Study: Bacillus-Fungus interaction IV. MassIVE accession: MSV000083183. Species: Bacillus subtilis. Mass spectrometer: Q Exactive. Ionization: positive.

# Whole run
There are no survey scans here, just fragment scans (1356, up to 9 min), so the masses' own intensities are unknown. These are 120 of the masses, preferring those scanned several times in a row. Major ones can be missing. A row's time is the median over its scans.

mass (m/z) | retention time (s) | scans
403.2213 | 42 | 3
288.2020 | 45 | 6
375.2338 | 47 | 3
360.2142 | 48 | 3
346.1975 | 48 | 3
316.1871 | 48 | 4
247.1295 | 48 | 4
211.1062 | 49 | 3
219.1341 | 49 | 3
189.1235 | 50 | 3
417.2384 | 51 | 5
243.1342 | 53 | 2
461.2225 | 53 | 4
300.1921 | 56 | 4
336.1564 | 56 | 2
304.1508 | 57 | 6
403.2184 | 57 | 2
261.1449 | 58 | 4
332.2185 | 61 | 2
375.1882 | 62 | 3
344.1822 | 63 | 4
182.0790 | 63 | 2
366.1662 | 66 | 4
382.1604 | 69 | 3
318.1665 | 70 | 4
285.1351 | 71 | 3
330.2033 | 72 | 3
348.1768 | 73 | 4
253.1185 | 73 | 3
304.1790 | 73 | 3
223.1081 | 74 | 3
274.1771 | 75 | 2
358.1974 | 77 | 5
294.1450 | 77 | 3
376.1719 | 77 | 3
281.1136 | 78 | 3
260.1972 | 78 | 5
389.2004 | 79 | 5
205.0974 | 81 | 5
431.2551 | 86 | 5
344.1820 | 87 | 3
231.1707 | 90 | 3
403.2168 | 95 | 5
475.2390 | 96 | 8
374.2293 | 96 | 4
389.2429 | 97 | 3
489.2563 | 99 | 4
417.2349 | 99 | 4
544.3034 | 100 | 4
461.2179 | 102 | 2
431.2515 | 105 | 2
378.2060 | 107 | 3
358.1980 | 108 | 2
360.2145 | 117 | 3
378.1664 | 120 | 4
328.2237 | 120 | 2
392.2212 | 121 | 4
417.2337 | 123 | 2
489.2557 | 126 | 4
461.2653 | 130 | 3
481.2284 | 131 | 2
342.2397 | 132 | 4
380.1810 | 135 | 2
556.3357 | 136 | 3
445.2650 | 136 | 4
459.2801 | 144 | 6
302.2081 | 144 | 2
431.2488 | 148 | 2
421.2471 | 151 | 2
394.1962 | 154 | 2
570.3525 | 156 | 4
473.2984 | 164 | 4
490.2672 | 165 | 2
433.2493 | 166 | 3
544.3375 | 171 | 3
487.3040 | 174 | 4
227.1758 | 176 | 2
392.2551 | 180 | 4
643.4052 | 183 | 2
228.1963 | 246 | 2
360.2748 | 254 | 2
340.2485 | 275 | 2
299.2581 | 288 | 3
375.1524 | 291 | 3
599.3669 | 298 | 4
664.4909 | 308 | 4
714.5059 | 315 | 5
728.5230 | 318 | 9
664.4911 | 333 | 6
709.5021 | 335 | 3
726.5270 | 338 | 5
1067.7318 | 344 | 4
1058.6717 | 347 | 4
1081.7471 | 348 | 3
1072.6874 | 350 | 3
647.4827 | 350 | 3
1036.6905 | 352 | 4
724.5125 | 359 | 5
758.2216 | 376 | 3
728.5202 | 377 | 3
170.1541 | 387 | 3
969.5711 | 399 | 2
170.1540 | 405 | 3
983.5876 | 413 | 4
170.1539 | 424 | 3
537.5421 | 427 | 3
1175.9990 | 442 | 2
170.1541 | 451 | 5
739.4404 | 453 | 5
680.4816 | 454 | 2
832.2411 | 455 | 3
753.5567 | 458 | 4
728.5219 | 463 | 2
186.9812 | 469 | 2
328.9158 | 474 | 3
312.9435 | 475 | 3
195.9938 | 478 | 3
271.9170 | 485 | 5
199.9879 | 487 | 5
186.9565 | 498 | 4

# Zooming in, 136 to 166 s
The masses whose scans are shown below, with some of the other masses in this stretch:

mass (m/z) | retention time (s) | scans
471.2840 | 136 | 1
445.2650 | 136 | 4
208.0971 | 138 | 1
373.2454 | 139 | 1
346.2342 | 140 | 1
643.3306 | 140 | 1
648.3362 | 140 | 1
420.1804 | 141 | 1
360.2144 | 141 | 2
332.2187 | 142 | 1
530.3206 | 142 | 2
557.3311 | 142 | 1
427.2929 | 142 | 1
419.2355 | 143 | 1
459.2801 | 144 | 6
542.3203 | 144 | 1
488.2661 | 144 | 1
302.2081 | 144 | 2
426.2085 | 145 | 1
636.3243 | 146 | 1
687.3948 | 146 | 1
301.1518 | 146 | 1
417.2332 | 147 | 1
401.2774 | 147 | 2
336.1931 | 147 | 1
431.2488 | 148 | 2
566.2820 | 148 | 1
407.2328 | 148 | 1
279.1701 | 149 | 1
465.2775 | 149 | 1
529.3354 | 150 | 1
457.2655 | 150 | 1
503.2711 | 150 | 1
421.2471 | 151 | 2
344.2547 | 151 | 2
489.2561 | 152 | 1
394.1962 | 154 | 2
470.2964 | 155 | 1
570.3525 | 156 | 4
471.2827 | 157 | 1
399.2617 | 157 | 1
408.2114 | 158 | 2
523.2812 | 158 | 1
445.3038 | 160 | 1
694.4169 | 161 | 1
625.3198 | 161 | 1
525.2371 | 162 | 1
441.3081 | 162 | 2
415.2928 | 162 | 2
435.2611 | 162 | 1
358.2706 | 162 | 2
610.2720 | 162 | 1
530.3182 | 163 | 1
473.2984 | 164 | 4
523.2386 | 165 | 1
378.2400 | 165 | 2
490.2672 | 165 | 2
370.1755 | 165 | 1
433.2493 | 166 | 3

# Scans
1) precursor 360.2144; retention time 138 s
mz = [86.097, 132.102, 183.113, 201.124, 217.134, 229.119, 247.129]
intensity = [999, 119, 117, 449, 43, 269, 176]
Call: Likely formula C16H29N3O6 ([M+H]+, ion C16H30N3O6+). Confidence 0.99.
Assigned peaks: 86.097: C5H12N+; 132.102: C6H14NO2+; 183.113: C9H15N2O2+; 201.124: C9H17N2O3+; 217.134: C13H17N2O+; 229.119: C10H17N2O4+; 247.129: C10H19N2O5+
Chance of each structure for C16H29N3O6 [M+H]+: Ile-Asp-Ile, CCC(C)C(N)C(=O)NC(CC(=O)O)C(=O)NC(C(=O)O)C(C)CC: 13%; Leu-Asp-Ile, CCC(C)C(NC(=O)C(CC(=O)O)NC(=O)C(N)CC(C)C)C(=O)O: 8%; Ile-Asp-Leu, CCC(C)C(N)C(=O)NC(CC(=O)O)C(=O)NC(CC(C)C)C(=O)O: 6%; Leu-Asp-Leu, CC(C)CC(N)C(=O)NC(CC(=O)O)C(=O)NC(CC(C)C)C(=O)O: 6%; not listed: 67%

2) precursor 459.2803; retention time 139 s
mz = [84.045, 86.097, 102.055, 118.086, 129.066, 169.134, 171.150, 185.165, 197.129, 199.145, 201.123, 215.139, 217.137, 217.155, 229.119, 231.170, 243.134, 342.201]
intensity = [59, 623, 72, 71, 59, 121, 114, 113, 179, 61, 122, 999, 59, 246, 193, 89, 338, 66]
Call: Likely formula C21H38N4O7 ([M+H]+, ion C21H39N4O7+). Confidence 0.85.
Assigned peaks: 84.045: C4H6NO+; 86.097: C5H12N+; 102.055: C4H8NO2+; 118.086: C5H12NO2+; 129.066: C5H9N2O2+; 169.134: C9H17N2O+; 171.150: C9H19N2O+; 185.165: C10H21N2O+; 197.129: C10H17N2O2+; 199.145: C10H19N2O2+; 201.123: C9H17N2O3+; 215.139: C10H19N2O3+; 217.155: C10H21N2O3+; 229.119: C10H17N2O4+; 231.170: C11H23N2O3+; 243.134: C11H19N2O4+; 342.201: C16H28N3O5+

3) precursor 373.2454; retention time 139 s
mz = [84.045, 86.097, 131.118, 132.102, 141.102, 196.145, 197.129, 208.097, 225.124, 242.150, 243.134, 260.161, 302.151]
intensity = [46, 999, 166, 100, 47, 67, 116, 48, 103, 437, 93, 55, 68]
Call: [M+H]+ of C17H32N4O5; a weak lead is Gln-Leu-Ile, CCC(C)C(NC(=O)C(CC(C)C)NC(=O)C(N)CCC(N)=O)C(=O)O or something close to it. Confidence 0.51. Class: Carboxylic acids and derivatives.
Assigned peaks: 84.045: C4H6NO+; 86.097: C5H12N+; 131.118: C6H15N2O+; 132.102: C6H14NO2+; 141.102: C7H13N2O+; 196.145: C10H18N3O+; 197.129: C10H17N2O2+; 225.124: C11H17N2O3+; 242.150: C11H20N3O3+; 243.134: C11H19N2O4+; 260.161: C11H22N3O4+

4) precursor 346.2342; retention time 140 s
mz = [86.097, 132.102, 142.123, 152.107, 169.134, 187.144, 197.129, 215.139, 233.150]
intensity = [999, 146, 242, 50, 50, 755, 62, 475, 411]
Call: Likely formula C16H31N3O5 ([M+H]+, ion C16H32N3O5+). Confidence 0.97. Class: Polypeptides.
Assigned peaks: 86.097: C5H12N+; 132.102: C6H14NO2+; 142.123: C8H16NO+; 152.107: C9H14NO+; 169.134: C9H17N2O+; 187.144: C9H19N2O2+; 197.129: C10H17N2O2+; 215.139: C10H19N2O3+; 233.150: C10H21N2O4+
Chance of each structure for C16H31N3O5 [M+H]+: Thr-Ile-Ile, CCC(C)C(NC(=O)C(NC(=O)C(N)C(C)O)C(C)CC)C(=O)O: 13%; Thr-Ile-Leu, CCC(C)C(NC(=O)C(N)C(C)O)C(=O)NC(CC(C)C)C(=O)O: 7%; Thr-Leu-Ile, CCC(C)C(NC(=O)C(CC(C)C)NC(=O)C(N)C(C)O)C(=O)O: 5%; not listed: 75%

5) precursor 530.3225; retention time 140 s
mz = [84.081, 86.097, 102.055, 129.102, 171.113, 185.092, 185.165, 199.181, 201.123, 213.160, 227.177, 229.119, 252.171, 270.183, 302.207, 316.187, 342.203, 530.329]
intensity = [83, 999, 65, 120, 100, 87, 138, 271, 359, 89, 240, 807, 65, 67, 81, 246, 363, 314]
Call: Likely formula C24H43N5O8 ([M+H]+, ion C24H44N5O8+). Confidence 0.90. Class: Polypeptides. A better scan would help confirm this.
Assigned peaks: 84.081: C5H10N+; 86.097: C5H12N+; 102.055: C4H8NO2+; 129.102: C6H13N2O+; 171.113: C8H15N2O2+; 185.092: C8H13N2O3+; 185.165: C10H21N2O+; 199.181: C11H23N2O+; 201.123: C9H17N2O3+; 213.160: C11H21N2O2+; 227.177: C12H23N2O2+; 229.119: C10H17N2O4+; 252.171: C13H22N3O2+; 302.207: C14H28N3O4+; 316.187: C14H26N3O5+; 342.203: C16H28N3O5+

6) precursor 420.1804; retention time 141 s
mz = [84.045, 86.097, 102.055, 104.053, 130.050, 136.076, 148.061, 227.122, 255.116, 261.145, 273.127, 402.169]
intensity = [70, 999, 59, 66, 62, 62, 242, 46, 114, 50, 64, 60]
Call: Likely formula C17H29N3O7S ([M+H]+, ion C17H30N3O7S+). Confidence 0.80.
Assigned peaks: 84.045: C4H6NO+; 86.097: C5H12N+; 102.055: C4H8NO2+; 104.053: C4H10NS+; 130.050: C5H8NO3+; 136.076: C8H10NO+; 148.061: C5H10NO4+; 227.122: C11H19N2OS+; 255.116: C12H19N2O2S+; 261.145: C11H21N2O5+; 273.127: C12H21N2O3S+; 402.169: C17H28N3O6S+ (loss of H2O)
Chance of each structure for C17H29N3O7S [M+H]+: CSCCC(NC=O)C(=O)NC(CC(C)C)C(=O)NC(CCC(=O)O)C(=O)O: 49%; not listed: 51%

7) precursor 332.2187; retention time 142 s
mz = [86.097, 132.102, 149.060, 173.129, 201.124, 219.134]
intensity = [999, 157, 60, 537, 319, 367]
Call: Likely formula C15H29N3O5 ([M+H]+, ion C15H30N3O5+). Confidence 1.00.
Assigned peaks: 86.097: C5H12N+; 132.102: C6H14NO2+; 149.060: C9H9O2+; 173.129: C8H17N2O2+; 201.124: C9H17N2O3+; 219.134: C9H19N2O4+
Chance of each structure for C15H29N3O5 [M+H]+: Ile-Ser-Ile, CCC(C)C(N)C(=O)NC(CO)C(=O)NC(C(=O)O)C(C)CC: 11%; Leu-Ser-Leu, CC(C)CC(N)C(=O)NC(CO)C(=O)NC(CC(C)C)C(=O)O: 6%; Ile-Ser-Leu, CCC(C)C(N)C(=O)NC(CO)C(=O)NC(CC(C)C)C(=O)O: 4%; Leu-Ser-Ile, CCC(C)C(NC(=O)C(CO)NC(=O)C(N)CC(C)C)C(=O)O: 4%; not listed: 75%

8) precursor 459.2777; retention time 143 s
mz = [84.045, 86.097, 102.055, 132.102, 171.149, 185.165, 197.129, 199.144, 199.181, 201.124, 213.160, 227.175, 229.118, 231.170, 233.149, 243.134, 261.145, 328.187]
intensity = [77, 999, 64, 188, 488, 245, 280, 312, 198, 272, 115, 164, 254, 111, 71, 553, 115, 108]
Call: Fragments with one fitting formula: 102.055 C4H8NO2+, 86.097 C5H12N+, 84.045 C4H6NO+. Often a marker: 86.097 (leucine or isoleucine immonium); isomers are possible.

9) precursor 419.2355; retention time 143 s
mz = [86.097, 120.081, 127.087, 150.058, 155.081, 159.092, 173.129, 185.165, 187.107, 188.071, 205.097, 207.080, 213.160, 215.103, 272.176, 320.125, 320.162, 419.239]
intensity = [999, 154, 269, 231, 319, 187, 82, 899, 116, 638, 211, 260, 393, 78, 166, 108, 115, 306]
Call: Best ion formula, uncertain: C18H35N4O5S+. A better scan would help confirm this. Confidence 0.66.
Assigned peaks: 86.097: C5H12N+; 120.081: C8H10N+; 127.087: C6H11N2O+; 150.058: C5H12NO2S+; 155.081: C7H11N2O2+; 159.092: C10H11N2+; 173.129: C8H17N2O2+; 185.165: C10H21N2O+; 187.107: C8H15N2O3+; 188.071: C11H10NO2+; 205.097: C11H13N2O2+; 213.160: C11H21N2O2+; 215.103: C9H15N2O4+; 272.176: C16H22N3O+; 320.162: C13H26N3O4S+ (loss of C5H9NO)

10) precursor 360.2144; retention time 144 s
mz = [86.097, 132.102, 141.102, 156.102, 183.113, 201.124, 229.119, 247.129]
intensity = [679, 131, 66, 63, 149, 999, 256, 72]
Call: Likely formula C16H29N3O6 ([M+H]+, ion C16H30N3O6+). Confidence 0.98.
Assigned peaks: 86.097: C5H12N+; 132.102: C6H14NO2+; 141.102: C7H13N2O+; 156.102: C8H14NO2+; 183.113: C9H15N2O2+; 201.124: C9H17N2O3+; 229.119: C10H17N2O4+; 247.129: C10H19N2O5+
Chance of each structure for C16H29N3O6 [M+H]+: Ile-Asp-Ile, CCC(C)C(N)C(=O)NC(CC(=O)O)C(=O)NC(C(=O)O)C(C)CC: 13%; Leu-Asp-Ile, CCC(C)C(NC(=O)C(CC(=O)O)NC(=O)C(N)CC(C)C)C(=O)O: 8%; Ile-Asp-Leu, CCC(C)C(N)C(=O)NC(CC(=O)O)C(=O)NC(CC(C)C)C(=O)O: 6%; Leu-Asp-Leu, CC(C)CC(N)C(=O)NC(CC(=O)O)C(=O)NC(CC(C)C)C(=O)O: 6%; not listed: 67%

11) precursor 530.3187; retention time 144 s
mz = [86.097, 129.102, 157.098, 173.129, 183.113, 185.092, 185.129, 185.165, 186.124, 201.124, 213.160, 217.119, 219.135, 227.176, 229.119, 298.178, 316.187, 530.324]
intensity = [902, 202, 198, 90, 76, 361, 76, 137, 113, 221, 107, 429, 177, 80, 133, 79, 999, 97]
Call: [M+H]+ of C24H43N5O8; a weak lead is CCC(C)C(N)C(=O)NC(C(=O)N1CCCC1C(=O)NC(CO)C(=O)NC(CC(C)C)C(=O)O)C(C)O or something close to it. Confidence 0.51. Class: Polypeptides.
Assigned peaks: 86.097: C5H12N+; 129.102: C6H13N2O+; 157.098: C7H13N2O2+; 173.129: C8H17N2O2+; 183.113: C9H15N2O2+; 185.092: C8H13N2O3+; 185.129: C9H17N2O2+; 185.165: C10H21N2O+; 186.124: C8H16N3O2+; 201.124: C9H17N2O3+; 213.160: C11H21N2O2+; 217.119: C9H17N2O4+; 219.135: C9H19N2O4+; 227.176: C12H23N2O2+; 229.119: C10H17N2O4+; 316.187: C14H26N3O5+; 530.324: precursor

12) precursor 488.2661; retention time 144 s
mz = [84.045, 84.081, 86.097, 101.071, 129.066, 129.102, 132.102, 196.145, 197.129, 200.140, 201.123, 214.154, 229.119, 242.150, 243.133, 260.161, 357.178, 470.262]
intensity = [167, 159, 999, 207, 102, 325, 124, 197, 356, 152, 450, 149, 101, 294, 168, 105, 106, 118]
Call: Fragments with one fitting formula: 129.066 C5H9N2O2+, 101.071 C4H9N2O+, 86.097 C5H12N+, 84.081 C5H10N+, 84.045 C4H6NO+. Often a marker: 86.097 (leucine or isoleucine immonium), 84.081 (lysine or pipecolate immonium), 84.045 (glutamate or glutamine fragment); isomers are possible.

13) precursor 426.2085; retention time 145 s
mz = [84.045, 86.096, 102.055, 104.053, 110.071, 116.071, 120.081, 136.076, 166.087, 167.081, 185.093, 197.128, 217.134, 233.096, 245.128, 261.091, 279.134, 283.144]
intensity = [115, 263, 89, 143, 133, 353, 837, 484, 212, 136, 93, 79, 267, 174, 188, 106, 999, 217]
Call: Fragments with one fitting formula: 120.081 C8H10N+, 116.071 C5H10NO2+, 110.071 C5H8N3+, 102.055 C4H8NO2+, 86.096 C5H12N+, 84.045 C4H6NO+. Often a marker: 120.081 (phenylalanine immonium), 86.096 (leucine or isoleucine immonium); isomers are possible.

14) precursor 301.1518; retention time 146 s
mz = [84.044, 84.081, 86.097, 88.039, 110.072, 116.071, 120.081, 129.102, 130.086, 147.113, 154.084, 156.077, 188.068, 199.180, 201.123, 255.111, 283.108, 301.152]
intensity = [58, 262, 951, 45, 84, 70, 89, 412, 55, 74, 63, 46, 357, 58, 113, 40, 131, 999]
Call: Likely formula C15H22N2O3 ([M+Na]+, ion C15H22N2NaO3+). Confidence 0.76. Class: Carboxylic acids and derivatives.
Assigned peaks: 84.044: C4H6NO+; 84.081: C5H10N+; 86.097: C5H12N+; 88.039: C3H6NO2+; 116.071: C5H10NO2+; 120.081: C8H10N+; 129.102: C6H13N2O+; 130.086: C6H12NO2+; 147.113: C6H15N2O2+; 154.084: C6H13NNaO2+; 188.068: C9H11NNaO2+; 201.123: C9H17N2O3+; 255.111: C13H16N2NaO2+ (loss of C2H6O); 301.152: precursor

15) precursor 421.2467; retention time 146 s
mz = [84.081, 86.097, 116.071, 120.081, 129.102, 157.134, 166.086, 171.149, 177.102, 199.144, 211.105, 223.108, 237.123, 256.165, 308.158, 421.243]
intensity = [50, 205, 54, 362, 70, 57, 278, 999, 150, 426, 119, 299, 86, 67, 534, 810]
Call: Likely formula C21H32N4O5 ([M+H]+, ion C21H33N4O5+). Confidence 0.90. Class: Polypeptides.
Assigned peaks: 84.081: C5H10N+; 86.097: C5H12N+; 116.071: C5H10NO2+; 120.081: C8H10N+; 129.102: C6H13N2O+; 157.134: C8H17N2O+; 166.086: C9H12NO2+; 171.149: C9H19N2O+; 177.102: C10H13N2O+; 199.144: C10H19N2O2+; 223.108: C11H15N2O3+; 237.123: C12H17N2O3+; 256.165: C12H22N3O3+; 421.243: precursor
Chance of each structure for C21H32N4O5 [M+H]+: CC(C)C(N)C(=O)NC(C(=O)NCC(=O)NC(Cc1ccccc1)C(=O)O)C(C)C (in silico): 12%; not listed: 88%

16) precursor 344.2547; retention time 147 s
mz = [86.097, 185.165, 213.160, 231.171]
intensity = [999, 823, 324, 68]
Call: [M+H]+ of C17H33N3O4; a weak lead is Val-Leu-Ile, CCC(C)C(NC(=O)C(CC(C)C)NC(=O)C(N)C(C)C)C(=O)O or something close to it. Confidence 0.51. Class: Polypeptides.
Assigned peaks: 86.097: C5H12N+; 185.165: C10H21N2O+; 213.160: C11H21N2O2+; 231.171: C11H23N2O3+

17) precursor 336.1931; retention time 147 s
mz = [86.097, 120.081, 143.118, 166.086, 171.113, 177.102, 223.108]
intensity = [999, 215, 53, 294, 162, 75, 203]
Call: [M+H]+ of C17H25N3O4; a weak lead is Ile-Gly-Phe, CCC(C)C(N)C(=O)NCC(=O)NC(Cc1ccccc1)C(=O)O or something close to it. Confidence 0.60. Class: Polypeptides.
Assigned peaks: 86.097: C5H12N+; 120.081: C8H10N+; 143.118: C7H15N2O+; 166.086: C9H12NO2+; 171.113: C8H15N2O2+; 177.102: C10H13N2O+; 223.108: C11H15N2O3+

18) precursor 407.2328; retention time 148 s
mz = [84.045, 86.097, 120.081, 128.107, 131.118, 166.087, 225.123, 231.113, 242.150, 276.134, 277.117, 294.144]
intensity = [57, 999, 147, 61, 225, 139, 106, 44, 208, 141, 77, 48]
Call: Fragments with one fitting formula: 128.107 C7H14NO+, 120.081 C8H10N+, 86.097 C5H12N+, 84.045 C4H6NO+. Often a marker: 86.097 (leucine or isoleucine immonium); isomers are possible.

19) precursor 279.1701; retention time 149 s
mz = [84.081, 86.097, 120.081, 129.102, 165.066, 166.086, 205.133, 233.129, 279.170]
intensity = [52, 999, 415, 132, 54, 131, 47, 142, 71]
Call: Appears at about the same time as scan 14, and the two masses fit one molecule, C15H22N2O3, as [M+Na]+ there and [M+H]+ here. Tentative: H-Leu-Phe-OH (C15H22N2O3, [M+H]+), CC(C)CC(N)C(=O)NC(Cc1ccccc1)C(=O)O, or a close isomer. Class: Carboxylic acids and derivatives.
Assigned peaks: 84.081: C5H10N+; 86.097: C5H12N+; 120.081: C8H10N+; 129.102: C6H13N2O+; 166.086: C9H12NO2+; 279.170: precursor

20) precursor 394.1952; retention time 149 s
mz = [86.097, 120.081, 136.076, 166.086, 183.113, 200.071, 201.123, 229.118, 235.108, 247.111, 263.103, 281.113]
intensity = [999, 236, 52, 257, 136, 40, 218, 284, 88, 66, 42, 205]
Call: Likely formula C19H27N3O6 ([M+H]+, ion C19H28N3O6+). Confidence 0.99.
Assigned peaks: 86.097: C5H12N+; 120.081: C8H10N+; 136.076: C8H10NO+; 166.086: C9H12NO2+; 183.113: C9H15N2O2+; 200.071: C12H10NO2+; 201.123: C9H17N2O3+; 229.118: C10H17N2O4+; 235.108: C12H15N2O3+; 263.103: C13H15N2O4+; 281.113: C13H17N2O5+

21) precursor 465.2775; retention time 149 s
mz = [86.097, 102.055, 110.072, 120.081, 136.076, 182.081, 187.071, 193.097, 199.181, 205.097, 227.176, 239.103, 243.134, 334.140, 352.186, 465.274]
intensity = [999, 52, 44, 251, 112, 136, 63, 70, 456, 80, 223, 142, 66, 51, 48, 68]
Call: Fragments with one fitting formula: 120.081 C8H10N+, 102.055 C4H8NO2+, 86.097 C5H12N+. Often a marker: 120.081 (phenylalanine immonium), 86.097 (leucine or isoleucine immonium); isomers are possible. Tentative formulas, best first: C25H41N2O4S+ 0.09.

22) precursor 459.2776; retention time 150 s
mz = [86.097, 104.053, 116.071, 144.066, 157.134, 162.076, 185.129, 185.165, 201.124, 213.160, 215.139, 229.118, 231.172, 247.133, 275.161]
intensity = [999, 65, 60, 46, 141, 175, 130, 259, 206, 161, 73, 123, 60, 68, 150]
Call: Fragments with one fitting formula: 116.071 C5H10NO2+, 86.097 C5H12N+. Often a marker: 86.097 (leucine or isoleucine immonium); isomers are possible.

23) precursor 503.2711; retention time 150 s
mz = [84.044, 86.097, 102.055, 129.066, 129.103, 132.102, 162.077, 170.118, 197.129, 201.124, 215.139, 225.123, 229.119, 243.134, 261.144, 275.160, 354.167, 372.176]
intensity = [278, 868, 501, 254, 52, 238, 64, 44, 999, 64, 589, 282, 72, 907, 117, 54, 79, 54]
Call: [M+H]+ of C22H38N4O9; a weak lead is CC(C)CC(N)C(=O)NC(CCC(=O)O)C(=O)NC(CCC(=O)O)C(=O)NC(CC(C)C)C(=O)O or something close to it. Confidence 0.52. Class: Polypeptides.
Assigned peaks: 84.044: C4H6NO+; 86.097: C5H12N+; 102.055: C4H8NO2+; 129.066: C5H9N2O2+; 129.103: C6H13N2O+; 132.102: C6H14NO2+; 162.077: C6H12NO4+; 170.118: C9H16NO2+; 197.129: C10H17N2O2+; 201.124: C9H17N2O3+; 215.139: C10H19N2O3+; 225.123: C11H17N2O3+; 229.119: C10H17N2O4+; 243.134: C11H19N2O4+; 261.144: C11H21N2O5+; 275.160: C12H23N2O5+; 354.167: C16H24N3O6+; 372.176: C16H26N3O7+
Chance of each structure for C22H38N4O9 [M+H]+: CC(C)CC(N)C(=O)NC(CCC(=O)O)C(=O)NC(CCC(=O)O)C(=O)NC(CC(C)C)C(=O)O: 34%; not listed: 66%

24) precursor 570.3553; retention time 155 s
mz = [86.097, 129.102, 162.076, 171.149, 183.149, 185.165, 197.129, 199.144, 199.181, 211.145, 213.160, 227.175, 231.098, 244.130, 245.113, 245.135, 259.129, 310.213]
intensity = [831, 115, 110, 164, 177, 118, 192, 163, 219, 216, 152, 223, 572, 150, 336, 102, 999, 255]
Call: Fragments with one fitting formula: 86.097 C5H12N+. Often a marker: 86.097 (leucine or isoleucine immonium); isomers are possible. Tentative formulas, best first: C32H48N3O6+ 0.08.

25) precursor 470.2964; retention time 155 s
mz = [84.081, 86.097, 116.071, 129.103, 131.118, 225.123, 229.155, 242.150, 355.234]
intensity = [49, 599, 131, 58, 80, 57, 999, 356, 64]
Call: Likely formula C22H39N5O6 ([M+H]+, ion C22H40N5O6+). Confidence 0.78.
Assigned peaks: 84.081: C5H10N+; 86.097: C5H12N+; 116.071: C5H10NO2+; 129.103: C6H13N2O+; 131.118: C6H15N2O+; 225.123: C11H17N2O3+; 229.155: C11H21N2O3+; 242.150: C11H20N3O3+; 355.234: C17H31N4O4+

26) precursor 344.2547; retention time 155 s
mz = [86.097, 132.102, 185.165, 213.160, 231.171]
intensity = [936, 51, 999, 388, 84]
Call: [M+H]+ of C17H33N3O4; a weak lead is Val-Leu-Ile, CCC(C)C(NC(=O)C(CC(C)C)NC(=O)C(N)C(C)C)C(=O)O or something close to it. Confidence 0.51. Class: Polypeptides.
Assigned peaks: 86.097: C5H12N+; 132.102: C6H14NO2+; 185.165: C10H21N2O+; 213.160: C11H21N2O2+; 231.171: C11H23N2O3+

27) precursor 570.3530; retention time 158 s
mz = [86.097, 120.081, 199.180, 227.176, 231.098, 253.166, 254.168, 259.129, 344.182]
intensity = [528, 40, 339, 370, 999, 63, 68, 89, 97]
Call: Best ion formula, uncertain: C27H48N5O8+. Confidence 0.58.
Assigned peaks: 86.097: C5H12N+; 120.081: C8H10N+; 199.180: C11H23N2O+; 227.176: C12H23N2O2+; 231.098: C9H15N2O5+; 259.129: C11H19N2O5+; 344.182: C15H26N3O6+

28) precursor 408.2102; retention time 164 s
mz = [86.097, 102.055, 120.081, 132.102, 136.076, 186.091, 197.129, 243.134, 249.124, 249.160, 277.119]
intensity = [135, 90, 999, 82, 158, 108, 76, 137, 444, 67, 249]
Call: Likely formula C20H29N3O6 ([M+H]+, ion C20H30N3O6+). Confidence 1.00. Class: Polypeptides.
Assigned peaks: 86.097: C5H12N+; 102.055: C4H8NO2+; 120.081: C8H10N+; 132.102: C6H14NO2+; 136.076: C8H10NO+; 186.091: C12H12NO+; 197.129: C10H17N2O2+; 243.134: C11H19N2O4+; 249.124: C13H17N2O3+; 249.160: C14H21N2O2+; 277.119: C14H17N2O4+

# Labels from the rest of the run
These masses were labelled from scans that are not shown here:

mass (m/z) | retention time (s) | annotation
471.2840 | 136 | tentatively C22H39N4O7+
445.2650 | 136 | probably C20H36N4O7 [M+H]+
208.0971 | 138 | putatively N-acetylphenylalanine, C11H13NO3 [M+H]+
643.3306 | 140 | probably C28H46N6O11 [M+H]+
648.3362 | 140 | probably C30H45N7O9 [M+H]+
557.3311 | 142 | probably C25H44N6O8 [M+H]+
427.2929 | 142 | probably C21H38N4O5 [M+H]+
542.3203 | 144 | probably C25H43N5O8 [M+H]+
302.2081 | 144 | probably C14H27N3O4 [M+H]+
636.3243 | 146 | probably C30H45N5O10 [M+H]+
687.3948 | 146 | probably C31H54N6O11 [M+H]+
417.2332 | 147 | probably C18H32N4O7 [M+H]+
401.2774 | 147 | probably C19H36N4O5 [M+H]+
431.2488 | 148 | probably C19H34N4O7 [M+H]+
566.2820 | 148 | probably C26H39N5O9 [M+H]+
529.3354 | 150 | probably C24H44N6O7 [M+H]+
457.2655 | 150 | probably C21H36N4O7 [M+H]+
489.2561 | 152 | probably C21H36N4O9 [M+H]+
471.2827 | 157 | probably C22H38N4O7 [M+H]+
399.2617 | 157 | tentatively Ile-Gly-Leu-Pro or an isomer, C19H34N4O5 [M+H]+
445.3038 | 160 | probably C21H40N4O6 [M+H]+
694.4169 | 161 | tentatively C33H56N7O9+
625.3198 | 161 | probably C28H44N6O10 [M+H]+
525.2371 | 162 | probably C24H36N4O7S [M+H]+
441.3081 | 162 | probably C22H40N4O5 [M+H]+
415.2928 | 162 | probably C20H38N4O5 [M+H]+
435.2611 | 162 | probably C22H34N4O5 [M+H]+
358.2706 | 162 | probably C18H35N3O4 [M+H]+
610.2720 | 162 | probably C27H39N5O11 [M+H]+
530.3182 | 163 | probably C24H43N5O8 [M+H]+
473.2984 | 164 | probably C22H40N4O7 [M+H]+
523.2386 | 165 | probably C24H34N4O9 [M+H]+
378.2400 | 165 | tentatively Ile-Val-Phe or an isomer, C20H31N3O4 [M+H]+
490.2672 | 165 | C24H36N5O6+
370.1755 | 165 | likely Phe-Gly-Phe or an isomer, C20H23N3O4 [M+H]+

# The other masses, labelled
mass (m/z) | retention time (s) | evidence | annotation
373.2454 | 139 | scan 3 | tentatively Gln-Leu-Ile or an isomer, C17H32N4O5 [M+H]+
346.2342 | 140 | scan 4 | probably C16H31N3O5 [M+H]+
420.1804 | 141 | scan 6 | probably C17H29N3O7S [M+H]+
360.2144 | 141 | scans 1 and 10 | probably C16H29N3O6 [M+H]+
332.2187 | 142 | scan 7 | probably C15H29N3O5 [M+H]+
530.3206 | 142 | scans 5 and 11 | tentatively CCC(C)C(N)C(=O)NC(C(=O)N1CCCC1C(=O)NC(CO)C(=O)NC(CC(C)C)C(=O)O)C(C)O or an isomer, C24H43N5O8 [M+H]+
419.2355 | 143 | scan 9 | tentatively C18H35N4O5S+
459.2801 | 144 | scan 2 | probably C21H38N4O7 [M+H]+
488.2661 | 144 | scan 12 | unknown
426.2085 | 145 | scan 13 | unknown
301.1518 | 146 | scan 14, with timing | probably [M+Na]+ of the molecule that gives 279.1701 (tentatively H-Leu-Phe-OH or an isomer)
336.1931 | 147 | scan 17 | tentatively Ile-Gly-Phe or an isomer, C17H25N3O4 [M+H]+
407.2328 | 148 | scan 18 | unknown
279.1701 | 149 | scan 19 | tentatively H-Leu-Phe-OH or an isomer, C15H22N2O3 [M+H]+
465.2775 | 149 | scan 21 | unknown
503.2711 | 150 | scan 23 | tentatively CC(C)CC(N)C(=O)NC(CCC(=O)O)C(=O)NC(CCC(=O)O)C(=O)NC(CC(C)C)C(=O)O or an isomer, C22H38N4O9 [M+H]+
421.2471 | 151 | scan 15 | probably C21H32N4O5 [M+H]+
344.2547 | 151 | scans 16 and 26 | tentatively Val-Leu-Ile or an isomer, C17H33N3O4 [M+H]+
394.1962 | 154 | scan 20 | probably C19H27N3O6 [M+H]+
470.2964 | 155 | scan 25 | probably C22H39N5O6 [M+H]+
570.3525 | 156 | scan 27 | tentatively C27H48N5O8+
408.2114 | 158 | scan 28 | probably C20H29N3O6 [M+H]+
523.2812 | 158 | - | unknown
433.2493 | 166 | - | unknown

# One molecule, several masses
- At 149 s, 2 masses probably come from one molecule, tentatively H-Leu-Phe-OH or an isomer (C15H22N2O3): 279.1701 [M+H]+ and 301.1518 [M+Na]+.